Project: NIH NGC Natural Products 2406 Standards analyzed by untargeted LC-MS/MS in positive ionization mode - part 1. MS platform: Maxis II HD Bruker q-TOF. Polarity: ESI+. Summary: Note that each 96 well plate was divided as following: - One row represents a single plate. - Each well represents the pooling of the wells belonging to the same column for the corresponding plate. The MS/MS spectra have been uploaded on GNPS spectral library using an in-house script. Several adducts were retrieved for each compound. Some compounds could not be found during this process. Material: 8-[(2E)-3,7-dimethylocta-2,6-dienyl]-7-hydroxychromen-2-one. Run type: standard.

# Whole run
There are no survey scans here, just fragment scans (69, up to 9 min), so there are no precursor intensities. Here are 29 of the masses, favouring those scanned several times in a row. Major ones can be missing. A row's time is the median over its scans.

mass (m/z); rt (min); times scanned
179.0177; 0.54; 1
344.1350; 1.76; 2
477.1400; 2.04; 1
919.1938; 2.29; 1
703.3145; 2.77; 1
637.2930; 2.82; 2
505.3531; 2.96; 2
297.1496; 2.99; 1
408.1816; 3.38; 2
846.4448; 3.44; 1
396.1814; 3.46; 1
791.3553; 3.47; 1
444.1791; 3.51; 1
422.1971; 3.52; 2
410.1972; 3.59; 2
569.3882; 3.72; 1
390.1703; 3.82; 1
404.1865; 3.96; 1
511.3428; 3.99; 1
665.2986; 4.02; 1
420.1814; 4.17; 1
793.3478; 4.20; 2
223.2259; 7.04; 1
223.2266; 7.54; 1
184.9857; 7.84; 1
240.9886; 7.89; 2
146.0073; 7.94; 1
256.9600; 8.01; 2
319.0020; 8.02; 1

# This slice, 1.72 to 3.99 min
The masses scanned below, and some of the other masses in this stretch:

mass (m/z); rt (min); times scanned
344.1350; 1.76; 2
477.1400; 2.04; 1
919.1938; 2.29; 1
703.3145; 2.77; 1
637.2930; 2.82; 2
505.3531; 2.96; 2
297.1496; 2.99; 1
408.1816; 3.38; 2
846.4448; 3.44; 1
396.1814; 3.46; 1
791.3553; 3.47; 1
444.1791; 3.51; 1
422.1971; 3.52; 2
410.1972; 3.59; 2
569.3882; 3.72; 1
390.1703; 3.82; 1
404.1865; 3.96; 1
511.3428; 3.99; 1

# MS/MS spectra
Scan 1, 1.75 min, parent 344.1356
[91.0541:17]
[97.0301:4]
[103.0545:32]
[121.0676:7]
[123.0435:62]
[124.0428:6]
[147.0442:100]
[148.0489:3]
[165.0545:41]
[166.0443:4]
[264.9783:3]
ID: C15H22NO8+; most likely C15H18O8 as [M+NH4]+. No structure assigned.
Fragment ions:
- 91.0541: C7H7+
- 97.0301: C5H5O2+
- 103.0545: C8H7+
- 123.0435: C7H7O2+
- 147.0442: C9H7O2+
- 165.0545: C9H9O3+
Chance of each structure for C15H18O8 [M+NH4]+:
- O=C(O)C=Cc1ccccc1OC1OC(CO)C(O)C(O)C1O (29%)
- O=C(C=Cc1ccccc1O)OC1OC(CO)C(O)C(O)C1O (3%)
- none of these (68%)

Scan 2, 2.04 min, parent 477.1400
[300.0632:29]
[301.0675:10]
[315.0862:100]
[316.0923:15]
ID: [M+H]+ of C23H24O11; probably cirsimarin, COc1cc2oc(-c3ccc(OC4OC(CO)C(O)C(O)C4O)cc3)cc(=O)c2c(O)c1OC or a near isomer. Class: Flavonoids.
Fragment ions:
- 315.0862: C17H15O6+

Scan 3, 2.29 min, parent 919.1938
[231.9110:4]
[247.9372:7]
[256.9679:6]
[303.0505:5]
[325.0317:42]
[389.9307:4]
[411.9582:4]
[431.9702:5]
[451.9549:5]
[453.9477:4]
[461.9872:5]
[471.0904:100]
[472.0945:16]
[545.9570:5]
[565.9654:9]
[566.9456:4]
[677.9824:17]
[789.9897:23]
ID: The ion is C42H40NaO22+.

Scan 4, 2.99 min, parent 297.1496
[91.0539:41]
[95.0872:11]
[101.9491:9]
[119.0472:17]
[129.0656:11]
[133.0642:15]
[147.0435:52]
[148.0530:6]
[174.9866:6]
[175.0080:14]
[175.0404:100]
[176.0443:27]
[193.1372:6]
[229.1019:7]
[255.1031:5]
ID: Best ion formula, uncertain: C19H21O3+.
Fragment ions:
- 91.0539: C7H7+
- 95.0872: C7H11+
- 133.0642: C9H9O+
- 147.0435: C9H7O2+
- 175.0404: C10H7O3+
- 229.1019: C18H13+
- 255.1031: C16H15O3+ loss of C3H6

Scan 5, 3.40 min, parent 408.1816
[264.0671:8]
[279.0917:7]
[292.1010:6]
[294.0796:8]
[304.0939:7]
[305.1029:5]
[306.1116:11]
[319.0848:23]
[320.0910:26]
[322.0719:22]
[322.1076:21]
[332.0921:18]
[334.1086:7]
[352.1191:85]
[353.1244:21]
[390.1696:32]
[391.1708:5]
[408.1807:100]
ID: C24H26NO5+; most likely C24H25NO5 as [M+H]+. No structure assigned.
Fragment ions:
- 264.0671: C16H10NO3+
- 294.0796: C17H12NO4+
- 304.0939: C19H14NO3+
- 306.1116: C19H16NO3+
- 320.0910: C19H14NO4+ loss of C5H12O
- 322.0719: C18H12NO5+ loss of C6H14
- 322.1076: C19H16NO4+ loss of C5H10O
- 334.1086: C20H16NO4+ loss of C4H10O
- 352.1191: C20H18NO5+ loss of C4H8
- 390.1696: C24H24NO4+ loss of H2O
- 408.1807: C24H26NO5+ (precursor)

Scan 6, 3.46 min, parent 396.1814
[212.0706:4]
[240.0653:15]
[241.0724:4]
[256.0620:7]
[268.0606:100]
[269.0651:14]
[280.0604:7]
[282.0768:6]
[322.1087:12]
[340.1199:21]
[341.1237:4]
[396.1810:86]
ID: C23H26NO5+; most likely C23H25NO5 as [M+H]+. No structure assigned. Class: Quinolines and derivatives.
Fragment ions:
- 212.0706: C13H10NO2+
- 240.0653: C14H10NO3+
- 256.0620: C14H10NO4+
- 268.0606: C15H10NO4+
- 280.0604: C16H10NO4+
- 282.0768: C16H12NO4+
- 322.1087: C19H16NO4+ loss of C4H10O
- 340.1199: C19H18NO5+ loss of C4H8
- 396.1810: C23H26NO5+ (precursor)

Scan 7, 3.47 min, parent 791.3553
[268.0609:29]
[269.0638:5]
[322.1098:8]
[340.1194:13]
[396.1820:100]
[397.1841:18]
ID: Elutes with scan 6, and the two masses fit one molecule, C23H25NO5, as [M+H]+ there and [2M+H]+ here. The ion is then C46H51N2O10+.
Fragment ions:
- 268.0609: C15H10NO4+
- 340.1194: C19H18NO5+

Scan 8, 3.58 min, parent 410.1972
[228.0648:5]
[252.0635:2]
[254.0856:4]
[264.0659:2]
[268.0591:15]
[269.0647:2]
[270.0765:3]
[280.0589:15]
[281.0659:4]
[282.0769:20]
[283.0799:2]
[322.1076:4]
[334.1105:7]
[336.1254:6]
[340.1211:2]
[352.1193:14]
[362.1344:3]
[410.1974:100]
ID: C24H28NO5+; most likely C24H27NO5 as [M+H]+. No structure assigned.
Fragment ions:
- 228.0648: C13H10NO3+
- 252.0635: C15H10NO3+
- 264.0659: C16H10NO3+
- 268.0591: C15H10NO4+
- 270.0765: C15H12NO4+
- 280.0589: C16H10NO4+
- 282.0769: C16H12NO4+
- 322.1076: C19H16NO4+ loss of C5H12O
- 336.1254: C20H18NO4+ loss of C4H10O
- 340.1211: C19H18NO5+ loss of C5H10
- 352.1193: C20H18NO5+ loss of C4H10
- 410.1974: C24H28NO5+ (precursor)
Chance of each structure for C24H27NO5 [M+H]+:
- CC(C)=CCc1c2c(c(O)c3c(=O)c4cccc(O)c4n(C)c13)CC(C(C)(C)O)O2 (26%)
- none of these (74%)

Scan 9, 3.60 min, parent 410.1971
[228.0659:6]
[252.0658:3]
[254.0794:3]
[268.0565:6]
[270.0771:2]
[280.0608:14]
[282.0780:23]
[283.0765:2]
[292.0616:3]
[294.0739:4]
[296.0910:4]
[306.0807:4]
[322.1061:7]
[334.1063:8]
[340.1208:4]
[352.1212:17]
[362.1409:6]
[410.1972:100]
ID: C24H28NO5+; most likely C24H27NO5 as [M+H]+. No structure assigned.
Fragment ions:
- 228.0659: C13H10NO3+
- 252.0658: C15H10NO3+
- 254.0794: C15H12NO3+
- 270.0771: C15H12NO4+
- 280.0608: C16H10NO4+
- 282.0780: C16H12NO4+
- 294.0739: C17H12NO4+
- 296.0910: C17H14NO4+
- 322.1061: C19H16NO4+ loss of C5H12O
- 340.1208: C19H18NO5+ loss of C5H10
- 352.1212: C20H18NO5+ loss of C4H10
- 362.1409: C22H20NO4+
- 410.1972: C24H28NO5+ (precursor)
Chance of each structure for C24H27NO5 [M+H]+:
- CC(C)=CCc1c2c(c(O)c3c(=O)c4cccc(O)c4n(C)c13)CC(C(C)(C)O)O2 (26%)
- none of these (74%)

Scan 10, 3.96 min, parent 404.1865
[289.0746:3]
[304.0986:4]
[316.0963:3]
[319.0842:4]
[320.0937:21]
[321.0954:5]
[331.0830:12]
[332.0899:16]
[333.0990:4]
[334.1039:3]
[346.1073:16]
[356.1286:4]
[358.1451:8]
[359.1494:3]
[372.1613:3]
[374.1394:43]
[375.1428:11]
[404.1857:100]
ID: The ion is C25H26NO4+.
Fragment ions:
- 304.0986: C19H14NO3+
- 316.0963: C20H14NO3+ loss of C5H12O
- 320.0937: C19H14NO4+ loss of C6H12
- 332.0899: C20H14NO4+ loss of C5H12
- 334.1039: C20H16NO4+ loss of C5H10
- 346.1073: C21H16NO4+ loss of C4H10
- 356.1286: C23H18NO3+
- 358.1451: C23H20NO3+ loss of C2H6O
- 372.1613: C24H22NO3+ loss of CH4O
- 374.1394: C23H20NO4+ loss of C2H6
- 404.1857: C25H26NO4+ (precursor)
Chance of each structure for C25H26NO4 [M]+:
- COc1ccc2c(CC=C(C)C)c3[n+](cc2c1OC)CCc1cc2c(cc1-3)OCO2 (18%)
- none of these (82%)

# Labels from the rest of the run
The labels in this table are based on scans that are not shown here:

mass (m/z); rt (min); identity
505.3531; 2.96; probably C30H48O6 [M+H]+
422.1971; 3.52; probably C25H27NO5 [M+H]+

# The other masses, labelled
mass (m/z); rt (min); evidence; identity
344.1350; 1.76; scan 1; probably C15H18O8 [M+NH4]+
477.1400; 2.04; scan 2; likely cirsimarin or an isomer, C23H24O11 [M+H]+
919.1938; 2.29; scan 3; C42H40NaO22+
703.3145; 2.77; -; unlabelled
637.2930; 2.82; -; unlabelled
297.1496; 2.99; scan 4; tentatively C19H21O3+
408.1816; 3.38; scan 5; probably C24H25NO5 [M+H]+
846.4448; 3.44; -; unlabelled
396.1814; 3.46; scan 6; probably C23H25NO5 [M+H]+
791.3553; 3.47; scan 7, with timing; probably [2M+H]+ of the molecule that gives 396.1814 (C23H25NO5)
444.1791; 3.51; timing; probably [M+Na]+ of the molecule that gives 422.1971 (C25H27NO5)
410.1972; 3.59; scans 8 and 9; probably C24H27NO5 [M+H]+
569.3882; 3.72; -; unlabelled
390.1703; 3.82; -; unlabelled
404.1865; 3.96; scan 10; C25H26NO4+
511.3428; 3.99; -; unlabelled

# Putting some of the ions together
- At 3.46 min, 2 masses probably come from one molecule, C23H25NO5: 396.1814 [M+H]+ and 791.3553 [2M+H]+.
- At 3.52 min, 2 masses probably come from one molecule, C25H27NO5: 422.1971 [M+H]+ and 444.1791 [M+Na]+.